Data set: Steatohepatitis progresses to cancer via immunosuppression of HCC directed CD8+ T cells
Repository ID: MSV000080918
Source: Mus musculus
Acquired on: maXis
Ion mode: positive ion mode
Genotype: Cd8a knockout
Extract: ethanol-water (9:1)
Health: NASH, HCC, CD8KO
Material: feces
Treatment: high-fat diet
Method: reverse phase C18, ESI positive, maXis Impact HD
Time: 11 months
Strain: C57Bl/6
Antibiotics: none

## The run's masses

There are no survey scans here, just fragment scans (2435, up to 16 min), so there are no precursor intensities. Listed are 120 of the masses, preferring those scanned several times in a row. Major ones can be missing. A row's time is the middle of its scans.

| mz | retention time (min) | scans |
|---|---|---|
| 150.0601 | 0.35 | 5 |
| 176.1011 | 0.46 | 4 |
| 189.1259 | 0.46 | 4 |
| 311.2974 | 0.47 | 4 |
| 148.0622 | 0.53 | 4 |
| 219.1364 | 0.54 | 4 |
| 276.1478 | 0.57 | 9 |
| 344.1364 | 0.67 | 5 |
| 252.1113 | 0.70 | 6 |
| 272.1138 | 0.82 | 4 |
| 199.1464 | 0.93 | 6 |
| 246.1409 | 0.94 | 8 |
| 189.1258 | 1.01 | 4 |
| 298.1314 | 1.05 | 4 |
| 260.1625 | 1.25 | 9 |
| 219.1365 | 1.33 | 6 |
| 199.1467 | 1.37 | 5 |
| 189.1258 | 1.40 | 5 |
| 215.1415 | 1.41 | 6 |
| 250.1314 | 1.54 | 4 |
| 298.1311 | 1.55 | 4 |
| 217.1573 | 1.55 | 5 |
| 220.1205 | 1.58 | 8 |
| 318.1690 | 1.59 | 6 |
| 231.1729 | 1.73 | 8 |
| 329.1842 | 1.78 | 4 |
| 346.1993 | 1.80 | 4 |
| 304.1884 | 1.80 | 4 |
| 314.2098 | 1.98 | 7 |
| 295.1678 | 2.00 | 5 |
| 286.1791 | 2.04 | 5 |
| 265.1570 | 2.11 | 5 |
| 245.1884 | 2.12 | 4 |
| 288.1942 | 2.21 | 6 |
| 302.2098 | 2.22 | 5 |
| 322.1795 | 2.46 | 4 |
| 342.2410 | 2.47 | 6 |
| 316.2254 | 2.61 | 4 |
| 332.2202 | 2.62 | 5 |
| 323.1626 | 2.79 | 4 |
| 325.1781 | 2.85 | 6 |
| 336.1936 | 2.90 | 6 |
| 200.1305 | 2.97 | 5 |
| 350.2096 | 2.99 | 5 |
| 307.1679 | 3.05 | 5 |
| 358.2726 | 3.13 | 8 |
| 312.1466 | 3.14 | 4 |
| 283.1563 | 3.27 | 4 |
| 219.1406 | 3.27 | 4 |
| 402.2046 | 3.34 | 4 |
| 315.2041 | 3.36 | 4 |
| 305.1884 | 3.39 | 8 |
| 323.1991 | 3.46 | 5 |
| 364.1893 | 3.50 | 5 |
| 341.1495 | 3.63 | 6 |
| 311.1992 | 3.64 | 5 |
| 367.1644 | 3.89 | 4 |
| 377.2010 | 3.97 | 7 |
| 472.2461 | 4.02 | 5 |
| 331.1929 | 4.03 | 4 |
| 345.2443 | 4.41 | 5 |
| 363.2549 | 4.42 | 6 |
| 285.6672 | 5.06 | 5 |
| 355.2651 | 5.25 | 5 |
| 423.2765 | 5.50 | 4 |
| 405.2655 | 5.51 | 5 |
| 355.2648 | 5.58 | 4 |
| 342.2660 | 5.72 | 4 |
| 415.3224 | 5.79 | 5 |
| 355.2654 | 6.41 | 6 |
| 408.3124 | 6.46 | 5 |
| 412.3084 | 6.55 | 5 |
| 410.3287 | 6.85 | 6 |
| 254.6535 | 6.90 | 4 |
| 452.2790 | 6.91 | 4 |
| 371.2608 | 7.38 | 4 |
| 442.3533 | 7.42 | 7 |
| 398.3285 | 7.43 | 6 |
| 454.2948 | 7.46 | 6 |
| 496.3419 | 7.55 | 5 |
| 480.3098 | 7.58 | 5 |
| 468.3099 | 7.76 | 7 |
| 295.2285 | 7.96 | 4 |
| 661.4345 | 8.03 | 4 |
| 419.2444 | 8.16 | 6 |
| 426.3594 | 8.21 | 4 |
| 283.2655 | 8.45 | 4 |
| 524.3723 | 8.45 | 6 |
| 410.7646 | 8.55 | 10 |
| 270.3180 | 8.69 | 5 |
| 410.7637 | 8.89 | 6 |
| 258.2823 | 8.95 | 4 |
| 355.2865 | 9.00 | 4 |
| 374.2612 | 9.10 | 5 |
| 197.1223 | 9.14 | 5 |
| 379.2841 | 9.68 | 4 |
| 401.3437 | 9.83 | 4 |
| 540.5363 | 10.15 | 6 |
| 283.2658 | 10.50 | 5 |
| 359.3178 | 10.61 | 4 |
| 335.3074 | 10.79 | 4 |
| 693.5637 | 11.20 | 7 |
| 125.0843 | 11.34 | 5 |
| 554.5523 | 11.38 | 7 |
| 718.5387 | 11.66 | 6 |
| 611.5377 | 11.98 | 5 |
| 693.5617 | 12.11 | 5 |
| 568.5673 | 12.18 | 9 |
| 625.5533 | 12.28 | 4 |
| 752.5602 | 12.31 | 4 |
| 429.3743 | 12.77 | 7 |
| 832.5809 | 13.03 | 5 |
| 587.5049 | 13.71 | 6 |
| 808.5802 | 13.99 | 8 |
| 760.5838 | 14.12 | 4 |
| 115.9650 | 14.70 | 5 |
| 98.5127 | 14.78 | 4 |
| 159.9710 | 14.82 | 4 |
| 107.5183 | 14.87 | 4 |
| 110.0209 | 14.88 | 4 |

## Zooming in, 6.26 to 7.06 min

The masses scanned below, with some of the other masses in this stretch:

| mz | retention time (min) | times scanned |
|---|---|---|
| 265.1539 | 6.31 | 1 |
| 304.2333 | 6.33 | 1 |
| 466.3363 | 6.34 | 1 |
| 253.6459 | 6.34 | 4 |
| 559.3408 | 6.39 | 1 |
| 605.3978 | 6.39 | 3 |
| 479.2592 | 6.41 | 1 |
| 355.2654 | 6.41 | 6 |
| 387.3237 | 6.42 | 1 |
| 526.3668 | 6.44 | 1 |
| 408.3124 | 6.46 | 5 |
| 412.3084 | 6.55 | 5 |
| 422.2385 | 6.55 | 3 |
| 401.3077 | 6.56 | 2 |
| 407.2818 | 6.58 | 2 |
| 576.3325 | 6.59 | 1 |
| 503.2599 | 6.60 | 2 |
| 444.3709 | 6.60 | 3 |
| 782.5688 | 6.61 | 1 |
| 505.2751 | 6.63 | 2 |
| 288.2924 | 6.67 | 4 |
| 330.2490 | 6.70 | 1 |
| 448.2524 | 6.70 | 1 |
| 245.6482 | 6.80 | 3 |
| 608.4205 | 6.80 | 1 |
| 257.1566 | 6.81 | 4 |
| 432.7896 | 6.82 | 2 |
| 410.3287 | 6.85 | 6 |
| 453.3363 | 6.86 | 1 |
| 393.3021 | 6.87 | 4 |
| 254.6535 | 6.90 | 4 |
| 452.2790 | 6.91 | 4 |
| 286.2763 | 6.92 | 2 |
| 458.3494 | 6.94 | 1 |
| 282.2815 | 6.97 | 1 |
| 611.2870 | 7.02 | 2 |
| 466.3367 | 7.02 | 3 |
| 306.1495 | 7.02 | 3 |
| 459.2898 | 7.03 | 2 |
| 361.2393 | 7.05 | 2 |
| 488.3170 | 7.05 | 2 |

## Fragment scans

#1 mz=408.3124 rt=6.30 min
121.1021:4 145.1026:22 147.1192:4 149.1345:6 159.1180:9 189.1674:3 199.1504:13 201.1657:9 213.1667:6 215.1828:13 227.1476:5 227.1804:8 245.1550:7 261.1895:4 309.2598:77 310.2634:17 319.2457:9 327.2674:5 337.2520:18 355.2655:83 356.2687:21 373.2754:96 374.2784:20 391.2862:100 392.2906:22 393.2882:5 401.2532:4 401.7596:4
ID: Likely 12-Ketolithocholic acid, CC(CCC(=O)O)C1CCC2C3CCC4CC(O)CCC4(C)C3CC(=O)C12C or a close isomer (C24H38O4, [M+NH4]+). Class: Steroids and steroid derivatives.
Peak assignments: 121.1021 = C9H13+ | 145.1026 = C11H13+ | 147.1192 = C11H15+ | 149.1345 = C11H17+ | 159.1180 = C12H15+ | 199.1504 = C15H19+ | 201.1657 = C15H21+ | 213.1667 = C16H21+ | 215.1828 = C16H23+ loss of C8H19NO4 | 309.2598 = C23H33+ | 319.2457 = C24H31+ | 327.2674 = C23H35O+ | 337.2520 = C24H33O+ | 355.2655 = C24H35O2+ loss of 2 H2O + NH3 | 373.2754 = C24H37O3+ loss of H2O + NH3 | 391.2862 = C24H39O4+ loss of NH3
Structure candidates for C24H38O4 [M+NH4]+, most likely first: 12-Ketolithocholic acid, CC(CCC(=O)O)C1CCC2C3CCC4CC(O)CCC4(C)C3CC(=O)C12C 0.48 | 3a,7k-chenodeoxy-cholic-acid, CC(CCC(=O)O)C1CCC2C3C(=O)CC4CC(O)CCC4(C)C3CCC12C 0.07 | 3beta-Hydroxy-11-oxo-5beta-cholan-24-oic Acid, CC(CCC(=O)O)C1CCC2C3CCC4CC(O)CCC4(C)C3C(=O)CC12C 0.04 | CC(CCC(=O)O)C1CCC2C3CCC4CCCCC4(C)C3C(=O)C(O)C12C 0.03 | not listed 0.38

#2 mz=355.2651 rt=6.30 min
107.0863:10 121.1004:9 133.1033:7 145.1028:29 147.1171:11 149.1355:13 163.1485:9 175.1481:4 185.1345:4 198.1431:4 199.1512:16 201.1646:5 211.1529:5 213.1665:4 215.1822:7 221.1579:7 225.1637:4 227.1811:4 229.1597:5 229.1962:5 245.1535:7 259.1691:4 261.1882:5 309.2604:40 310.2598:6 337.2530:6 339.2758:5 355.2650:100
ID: [M+H-2H2O]+ of C24H38O4; best candidate, uncertain: 12-Ketolithocholic acid, CC(CCC(=O)O)C1CCC2C3CCC4CC(O)CCC4(C)C3CC(=O)C12C. Class: Steroids and steroid derivatives.
Peak assignments: 107.0863 = C8H11+ | 121.1004 = C9H13+ | 133.1033 = C10H13+ | 145.1028 = C11H13+ | 147.1171 = C11H15+ | 149.1355 = C11H17+ | 163.1485 = C12H19+ loss of C12H16O2 | 175.1481 = C13H19+ loss of C11H16O2 | 185.1345 = C14H17+ loss of C10H18O2 | 199.1512 = C15H19+ loss of C9H16O2 | 201.1646 = C15H21+ loss of C9H14O2 | 213.1665 = C16H21+ loss of C8H14O2 | 215.1822 = C16H23+ loss of C8H12O2 | 221.1579 = C14H21O2+ loss of C10H14 | 225.1637 = C17H21+ loss of C7H14O2 | 227.1811 = C17H23+ loss of C7H12O2 | 229.1597 = C16H21O+ loss of C8H14O | 229.1962 = C17H25+ loss of C7H10O2 | 245.1535 = C16H21O2+ loss of C8H14 | 259.1691 = C17H23O2+ loss of C7H12 | 261.1882 = C17H25O2+ loss of C7H10 | 309.2604 = C23H33+ loss of CH2O2 | 337.2530 = C24H33O+ loss of H2O | 355.2650 = C24H35O2+ precursor
Structure candidates for C24H38O4 [M+H-2H2O]+, most likely first: 12-Ketolithocholic acid, CC(CCC(=O)O)C1CCC2C3CCC4CC(O)CCC4(C)C3CC(=O)C12C 0.68 | not listed 0.32

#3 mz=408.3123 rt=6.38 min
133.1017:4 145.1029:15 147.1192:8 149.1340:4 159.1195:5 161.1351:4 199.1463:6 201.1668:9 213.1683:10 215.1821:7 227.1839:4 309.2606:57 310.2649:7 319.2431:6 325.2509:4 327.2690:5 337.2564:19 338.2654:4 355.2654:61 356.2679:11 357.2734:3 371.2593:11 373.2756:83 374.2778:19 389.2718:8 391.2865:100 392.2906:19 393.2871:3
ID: [M+NH4]+ of C24H38O4; best candidate, uncertain: 12-Ketolithocholic acid, CC(CCC(=O)O)C1CCC2C3CCC4CC(O)CCC4(C)C3CC(=O)C12C. Class: Steroids and steroid derivatives.
Peak assignments: 133.1017 = C10H13+ | 145.1029 = C11H13+ | 147.1192 = C11H15+ | 159.1195 = C12H15+ | 161.1351 = C12H17+ | 201.1668 = C15H21+ | 215.1821 = C16H23+ loss of C8H19NO4 | 309.2606 = C23H33+ | 319.2431 = C24H31+ | 327.2690 = C23H35O+ | 337.2564 = C24H33O+ | 355.2654 = C24H35O2+ loss of 2 H2O + NH3 | 373.2756 = C24H37O3+ loss of H2O + NH3 | 391.2865 = C24H39O4+ loss of NH3
Structure candidates for C24H38O4 [M+NH4]+, most likely first: 12-Ketolithocholic acid, CC(CCC(=O)O)C1CCC2C3CCC4CC(O)CCC4(C)C3CC(=O)C12C 0.56 | 7beta-Hydroxy-12-oxo-5beta-cholan-24-oic Acid, CC(CCC(=O)O)C1CCC2C3C(O)CC4CCCCC4(C)C3CC(=O)C12C 0.07 | 3a,7k-chenodeoxy-cholic-acid, CC(CCC(=O)O)C1CCC2C3C(=O)CC4CC(O)CCC4(C)C3CCC12C 0.06 | not listed 0.31

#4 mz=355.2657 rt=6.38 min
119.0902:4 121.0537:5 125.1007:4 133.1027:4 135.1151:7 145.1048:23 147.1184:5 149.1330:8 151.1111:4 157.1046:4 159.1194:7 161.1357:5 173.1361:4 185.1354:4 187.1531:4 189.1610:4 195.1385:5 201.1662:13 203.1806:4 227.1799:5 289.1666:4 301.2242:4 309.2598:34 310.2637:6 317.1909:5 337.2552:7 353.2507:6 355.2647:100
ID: Best ion formula, uncertain: C24H35O2+.
Peak assignments: 133.1027 = C10H13+ | 147.1184 = C11H15+ | 149.1330 = C11H17+ | 159.1194 = C12H15+ loss of C12H20O2 | 161.1357 = C12H17+ loss of C12H18O2 | 185.1354 = C14H17+ loss of C10H18O2 | 195.1385 = C12H19O2+ loss of C12H16 | 201.1662 = C15H21+ loss of C9H14O2 | 203.1806 = C15H23+ loss of C9H12O2 | 227.1799 = C17H23+ loss of C7H12O2 | 309.2598 = C23H33+ loss of CH2O2 | 337.2552 = C24H33O+ loss of H2O | 355.2647 = C24H35O2+ precursor

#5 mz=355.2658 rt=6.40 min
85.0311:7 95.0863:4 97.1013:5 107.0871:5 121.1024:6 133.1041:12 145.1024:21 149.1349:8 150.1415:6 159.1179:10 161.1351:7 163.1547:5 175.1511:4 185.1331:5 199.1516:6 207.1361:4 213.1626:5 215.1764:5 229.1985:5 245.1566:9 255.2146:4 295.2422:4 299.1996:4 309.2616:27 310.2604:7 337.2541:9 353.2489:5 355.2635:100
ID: Best ion formula, uncertain: C24H35O2+.
Peak assignments: 95.0863 = C7H11+ | 97.1013 = C7H13+ | 107.0871 = C8H11+ | 121.1024 = C9H13+ | 133.1041 = C10H13+ | 145.1024 = C11H13+ | 149.1349 = C11H17+ | 159.1179 = C12H15+ loss of C12H20O2 | 161.1351 = C12H17+ loss of C12H18O2 | 175.1511 = C13H19+ loss of C11H16O2 | 185.1331 = C14H17+ loss of C10H18O2 | 199.1516 = C15H19+ loss of C9H16O2 | 229.1985 = C17H25+ loss of C7H10O2 | 245.1566 = C16H21O2+ loss of C8H14 | 255.2146 = C19H27+ loss of C5H8O2 | 295.2422 = C22H31+ loss of C2H4O2 | 299.1996 = C20H27O2+ loss of C4H8 | 309.2616 = C23H33+ loss of CH2O2 | 337.2541 = C24H33O+ loss of H2O | 355.2635 = C24H35O2+ precursor

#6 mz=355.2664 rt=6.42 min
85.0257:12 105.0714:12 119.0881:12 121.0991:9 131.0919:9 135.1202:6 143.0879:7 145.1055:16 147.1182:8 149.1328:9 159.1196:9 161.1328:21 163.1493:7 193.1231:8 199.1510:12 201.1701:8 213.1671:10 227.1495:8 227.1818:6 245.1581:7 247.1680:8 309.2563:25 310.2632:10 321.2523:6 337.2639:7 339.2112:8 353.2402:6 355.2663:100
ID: Best ion formula, uncertain: C24H35O2+.

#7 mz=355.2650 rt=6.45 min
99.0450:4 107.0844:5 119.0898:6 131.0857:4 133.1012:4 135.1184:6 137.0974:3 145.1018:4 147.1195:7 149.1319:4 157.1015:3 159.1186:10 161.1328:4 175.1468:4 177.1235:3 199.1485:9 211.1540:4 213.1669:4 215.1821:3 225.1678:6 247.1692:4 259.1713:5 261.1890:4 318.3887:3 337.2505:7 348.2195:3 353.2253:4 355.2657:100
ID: Best ion formula, uncertain: C24H35O2+.
Peak assignments: 99.0450 = C5H7O2+ | 131.0857 = C10H11+ | 133.1012 = C10H13+ | 135.1184 = C10H15+ | 137.0974 = C9H13O+ | 145.1018 = C11H13+ | 147.1195 = C11H15+ | 149.1319 = C11H17+ | 157.1015 = C12H13+ loss of C12H22O2 | 159.1186 = C12H15+ loss of C12H20O2 | 161.1328 = C12H17+ loss of C12H18O2 | 199.1485 = C15H19+ loss of C9H16O2 | 213.1669 = C16H21+ loss of C8H14O2 | 215.1821 = C16H23+ loss of C8H12O2 | 225.1678 = C17H21+ loss of C7H14O2 | 247.1692 = C16H23O2+ loss of C8H12 | 259.1713 = C17H23O2+ loss of C7H12 | 261.1890 = C17H25O2+ loss of C7H10 | 355.2657 = C24H35O2+ precursor

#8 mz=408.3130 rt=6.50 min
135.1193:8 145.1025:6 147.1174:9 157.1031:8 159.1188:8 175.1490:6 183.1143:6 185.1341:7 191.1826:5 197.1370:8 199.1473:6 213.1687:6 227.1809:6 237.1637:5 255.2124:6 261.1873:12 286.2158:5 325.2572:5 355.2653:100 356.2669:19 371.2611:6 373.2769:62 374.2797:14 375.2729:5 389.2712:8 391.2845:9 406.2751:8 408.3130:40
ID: Best ion formula, uncertain: C24H42NO4+.
Peak assignments: 135.1193 = C10H15+ | 145.1025 = C11H13+ | 147.1174 = C11H15+ | 157.1031 = C12H13+ | 159.1188 = C12H15+ | 175.1490 = C13H19+ | 185.1341 = C14H17+ | 191.1826 = C14H23+ | 261.1873 = C17H25O2+ loss of C7H17NO2 | 325.2572 = C23H33O+ | 355.2653 = C24H35O2+ loss of 2 H2O + NH3 | 373.2769 = C24H37O3+ loss of H2O + NH3 | 391.2845 = C24H39O4+ loss of NH3 | 408.3130 = C24H42NO4+ precursor

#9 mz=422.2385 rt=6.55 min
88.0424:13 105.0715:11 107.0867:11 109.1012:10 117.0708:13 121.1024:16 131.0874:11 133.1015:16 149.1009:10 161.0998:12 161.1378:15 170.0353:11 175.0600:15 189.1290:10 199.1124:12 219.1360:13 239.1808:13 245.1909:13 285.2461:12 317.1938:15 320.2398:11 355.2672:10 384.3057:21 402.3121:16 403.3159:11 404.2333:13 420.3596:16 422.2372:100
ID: Best ion formula, uncertain: C23H36NO4S+. This scan alone may not settle the call.
Peak assignments: 105.0715 = C8H9+ | 107.0867 = C8H11+ | 109.1012 = C8H13+ | 117.0708 = C9H9+ | 121.1024 = C9H13+ | 131.0874 = C10H11+ | 133.1015 = C10H13+ | 149.1009 = C7H17OS+ | 161.0998 = C8H17OS+ | 161.1378 = C9H21S+ | 175.0600 = C11H11S+ | 189.1290 = C13H17O+ | 199.1124 = C14H15O+ | 239.1808 = C18H23+ loss of C5H13NO4S | 245.1909 = C17H25O+ loss of C6H11NO3S | 285.2461 = C17H33O3+ loss of C6H3NOS | 404.2333 = C23H34NO3S+ loss of H2O | 422.2372 = C23H36NO4S+ precursor

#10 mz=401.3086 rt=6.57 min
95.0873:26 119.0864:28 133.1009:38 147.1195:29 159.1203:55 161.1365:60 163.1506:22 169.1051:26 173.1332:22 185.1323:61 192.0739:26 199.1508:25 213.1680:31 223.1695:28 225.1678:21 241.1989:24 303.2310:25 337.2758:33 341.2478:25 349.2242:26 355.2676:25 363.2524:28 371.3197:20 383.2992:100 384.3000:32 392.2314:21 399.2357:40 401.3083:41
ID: Best ion formula, uncertain: C26H41O3+.
Peak assignments: 95.0873 = C7H11+ | 119.0864 = C9H11+ | 133.1009 = C10H13+ | 147.1195 = C11H15+ | 163.1506 = C12H19+ | 173.1332 = C13H17+ | 185.1323 = C14H17+ | 199.1508 = C15H19+ | 213.1680 = C16H21+ loss of C10H20O3 | 223.1695 = C14H23O2+ loss of C12H18O | 225.1678 = C17H21+ loss of C9H20O3 | 241.1989 = C18H25+ loss of C8H16O3 | 303.2310 = C20H31O2+ loss of C6H10O | 337.2758 = C21H37O3+ loss of C5H4 | 341.2478 = C23H33O2+ loss of C3H8O | 355.2676 = C24H35O2+ loss of C2H6O | 383.2992 = C26H39O2+ loss of H2O | 401.3083 = C26H41O3+ precursor

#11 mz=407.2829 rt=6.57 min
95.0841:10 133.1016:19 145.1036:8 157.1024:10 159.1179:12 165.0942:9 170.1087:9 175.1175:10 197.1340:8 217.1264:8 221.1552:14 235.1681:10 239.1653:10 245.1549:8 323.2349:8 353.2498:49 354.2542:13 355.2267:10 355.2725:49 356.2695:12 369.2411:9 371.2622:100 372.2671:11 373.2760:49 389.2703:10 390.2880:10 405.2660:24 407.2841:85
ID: Best ion formula, uncertain: C24H39O5+.
Peak assignments: 133.1016 = C10H13+ | 145.1036 = C11H13+ | 157.1024 = C12H13+ | 159.1179 = C12H15+ | 165.0942 = C10H13O2+ | 197.1340 = C15H17+ | 217.1264 = C14H17O2+ loss of C10H22O3 | 221.1552 = C14H21O2+ loss of C10H18O3 | 239.1653 = C14H23O3+ loss of C10H16O2 | 245.1549 = C16H21O2+ loss of C8H18O3 | 353.2498 = C24H33O2+ loss of 3 H2O | 355.2267 = C23H31O3+ | 371.2622 = C24H35O3+ loss of 2 H2O | 389.2703 = C24H37O4+ loss of H2O | 407.2841 = C24H39O5+ precursor

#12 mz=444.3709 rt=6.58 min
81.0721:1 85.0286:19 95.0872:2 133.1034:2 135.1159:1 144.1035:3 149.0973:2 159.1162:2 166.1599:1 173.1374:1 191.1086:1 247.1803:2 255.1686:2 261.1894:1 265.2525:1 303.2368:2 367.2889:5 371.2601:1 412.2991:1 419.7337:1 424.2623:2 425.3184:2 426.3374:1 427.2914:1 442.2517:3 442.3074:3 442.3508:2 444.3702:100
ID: Ion C25H50NO5+, likely [M+H]+ of C25H49NO5; structure open.
Peak assignments: 81.0721 = C6H9+ | 85.0286 = C4H5O2+ | 95.0872 = C7H11+ | 133.1034 = C10H13+ | 144.1035 = C7H14NO2+ | 149.0973 = C10H13O+ | 166.1599 = C11H20N+ | 191.1086 = C12H15O2+ | 265.2525 = C18H33O+ loss of C7H17NO4 | 367.2889 = C22H39O4+ | 444.3702 = C25H50NO5+ precursor

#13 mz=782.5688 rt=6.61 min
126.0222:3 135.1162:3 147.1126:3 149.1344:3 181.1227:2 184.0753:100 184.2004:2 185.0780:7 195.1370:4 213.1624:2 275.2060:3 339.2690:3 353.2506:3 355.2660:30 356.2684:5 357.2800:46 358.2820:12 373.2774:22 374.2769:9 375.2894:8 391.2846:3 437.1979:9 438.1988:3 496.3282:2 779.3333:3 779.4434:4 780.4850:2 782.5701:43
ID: Probably PC 36:4, C44H80NO8P, as [M+H]+.
Peak assignments: 357.2800 = C24H37O2+ | 373.2774 = C24H37O3+ | 375.2894 = C24H39O3+ | 782.5701 = C44H81NO8P+ precursor

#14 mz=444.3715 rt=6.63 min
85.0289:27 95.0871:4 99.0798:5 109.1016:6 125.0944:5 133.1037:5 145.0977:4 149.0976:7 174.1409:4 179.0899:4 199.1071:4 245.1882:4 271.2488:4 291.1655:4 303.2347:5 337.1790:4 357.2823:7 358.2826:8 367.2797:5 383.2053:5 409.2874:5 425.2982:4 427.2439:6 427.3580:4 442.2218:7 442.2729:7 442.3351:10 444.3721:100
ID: The ion is C25H50NO5+. This scan alone may not settle the call.

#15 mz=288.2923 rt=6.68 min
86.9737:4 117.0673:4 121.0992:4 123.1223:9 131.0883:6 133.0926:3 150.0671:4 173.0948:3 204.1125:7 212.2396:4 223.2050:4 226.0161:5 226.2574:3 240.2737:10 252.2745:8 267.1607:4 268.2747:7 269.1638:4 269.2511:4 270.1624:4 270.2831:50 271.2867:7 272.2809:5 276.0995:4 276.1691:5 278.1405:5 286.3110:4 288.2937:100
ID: Best ion formula, uncertain: C17H38NO2+.

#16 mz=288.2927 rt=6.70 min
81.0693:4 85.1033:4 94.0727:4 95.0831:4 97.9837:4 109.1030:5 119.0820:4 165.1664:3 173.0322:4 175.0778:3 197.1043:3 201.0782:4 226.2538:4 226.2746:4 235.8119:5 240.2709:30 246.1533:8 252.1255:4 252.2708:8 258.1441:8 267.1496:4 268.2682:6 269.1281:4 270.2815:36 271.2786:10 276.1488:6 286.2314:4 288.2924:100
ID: Best ion formula, uncertain: C17H38NO2+.
Peak assignments: 81.0693 = C6H9+ | 85.1033 = C6H13+ | 109.1030 = C8H13+ | 226.2538 = C15H32N+ loss of C2H6O2 | 240.2709 = C16H34N+ loss of CH4O2 | 252.2708 = C17H34N+ loss of 2 H2O | 270.2815 = C17H36NO+ loss of H2O | 288.2924 = C17H38NO2+ precursor

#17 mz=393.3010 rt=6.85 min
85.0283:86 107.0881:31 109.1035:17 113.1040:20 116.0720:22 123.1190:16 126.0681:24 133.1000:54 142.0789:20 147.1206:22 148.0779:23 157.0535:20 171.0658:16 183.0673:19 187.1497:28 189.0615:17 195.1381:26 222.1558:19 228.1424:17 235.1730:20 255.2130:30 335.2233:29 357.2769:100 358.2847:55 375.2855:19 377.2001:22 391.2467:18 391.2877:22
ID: Best ion formula, uncertain: C24H41O4+.

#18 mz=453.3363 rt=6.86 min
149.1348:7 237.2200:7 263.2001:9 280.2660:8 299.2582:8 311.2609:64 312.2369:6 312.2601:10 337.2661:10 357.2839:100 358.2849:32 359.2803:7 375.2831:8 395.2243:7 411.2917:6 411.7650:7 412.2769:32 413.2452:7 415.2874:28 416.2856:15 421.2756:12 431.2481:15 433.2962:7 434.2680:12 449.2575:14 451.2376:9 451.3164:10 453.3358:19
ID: Best ion formula, uncertain: C30H45O3+.

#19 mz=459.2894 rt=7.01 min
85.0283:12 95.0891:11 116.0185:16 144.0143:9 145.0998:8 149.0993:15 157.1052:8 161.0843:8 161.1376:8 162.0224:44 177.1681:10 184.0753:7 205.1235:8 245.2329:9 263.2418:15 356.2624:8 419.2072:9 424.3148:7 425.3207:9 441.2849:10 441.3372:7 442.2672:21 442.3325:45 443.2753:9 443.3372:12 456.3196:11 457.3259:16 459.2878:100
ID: Best ion formula, uncertain: C22H45NaO6P+. This ion alone may not settle the call.

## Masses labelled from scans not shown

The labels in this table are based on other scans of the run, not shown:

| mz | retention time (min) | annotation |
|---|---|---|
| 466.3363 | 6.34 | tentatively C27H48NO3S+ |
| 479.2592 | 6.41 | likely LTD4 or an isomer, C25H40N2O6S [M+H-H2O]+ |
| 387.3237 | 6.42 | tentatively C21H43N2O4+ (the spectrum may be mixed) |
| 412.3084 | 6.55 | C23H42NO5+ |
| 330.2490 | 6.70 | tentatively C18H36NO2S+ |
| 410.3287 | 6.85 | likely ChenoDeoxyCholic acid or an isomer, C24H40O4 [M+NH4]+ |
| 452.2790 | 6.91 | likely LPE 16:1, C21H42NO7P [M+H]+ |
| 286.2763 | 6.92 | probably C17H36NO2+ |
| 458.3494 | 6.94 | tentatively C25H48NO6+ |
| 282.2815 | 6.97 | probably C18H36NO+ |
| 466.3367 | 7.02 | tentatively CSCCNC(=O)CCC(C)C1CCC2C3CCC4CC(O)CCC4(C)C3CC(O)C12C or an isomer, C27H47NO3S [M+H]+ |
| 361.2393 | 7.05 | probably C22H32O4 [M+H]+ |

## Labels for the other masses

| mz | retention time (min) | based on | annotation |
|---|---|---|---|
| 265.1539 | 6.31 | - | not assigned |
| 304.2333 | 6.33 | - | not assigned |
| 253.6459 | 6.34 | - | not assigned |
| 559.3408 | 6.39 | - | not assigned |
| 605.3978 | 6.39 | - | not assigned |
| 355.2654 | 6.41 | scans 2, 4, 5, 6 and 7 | tentatively 12-Ketolithocholic acid, C24H38O4 [M+H-2H2O]+ |
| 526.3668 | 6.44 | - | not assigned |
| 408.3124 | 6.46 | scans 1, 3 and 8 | likely 12-Ketolithocholic acid or an isomer, C24H38O4 [M+NH4]+ |
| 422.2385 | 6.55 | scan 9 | tentatively C23H36NO4S+ |
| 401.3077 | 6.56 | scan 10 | tentatively C26H41O3+ |
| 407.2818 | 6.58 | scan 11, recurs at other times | tentatively C24H39O5+ (perhaps background, or a peak's tail) |
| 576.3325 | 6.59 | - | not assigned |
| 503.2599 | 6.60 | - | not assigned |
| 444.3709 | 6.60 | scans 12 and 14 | probably C25H49NO5 [M+H]+ |
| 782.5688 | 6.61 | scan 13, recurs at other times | likely PC 36:4, C44H80NO8P [M+H]+ (perhaps background, or a peak's tail) |
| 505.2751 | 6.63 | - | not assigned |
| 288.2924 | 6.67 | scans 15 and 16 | tentatively C17H38NO2+ |
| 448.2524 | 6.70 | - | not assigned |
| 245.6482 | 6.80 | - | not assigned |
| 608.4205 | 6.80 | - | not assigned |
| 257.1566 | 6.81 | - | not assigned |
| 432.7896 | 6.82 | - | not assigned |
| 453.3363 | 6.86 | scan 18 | tentatively C30H45O3+ |
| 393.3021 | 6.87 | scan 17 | tentatively C24H41O4+ |
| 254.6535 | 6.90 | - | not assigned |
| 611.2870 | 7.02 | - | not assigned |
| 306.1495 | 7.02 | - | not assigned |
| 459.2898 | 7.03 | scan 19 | tentatively C22H45NaO6P+ |
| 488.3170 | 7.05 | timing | probably [M+Na]+ of the molecule that gives 466.3367 (C27H47NO3S) |

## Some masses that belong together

- At 7.02 min, 2 masses probably come from one molecule, tentatively CSCCNC(=O)CCC(C)C1CCC2C3CCC4CC(O)CCC4(C)C3CC(O)C12C or an isomer (C27H47NO3S): 466.3367 [M+H]+ and 488.3170 [M+Na]+.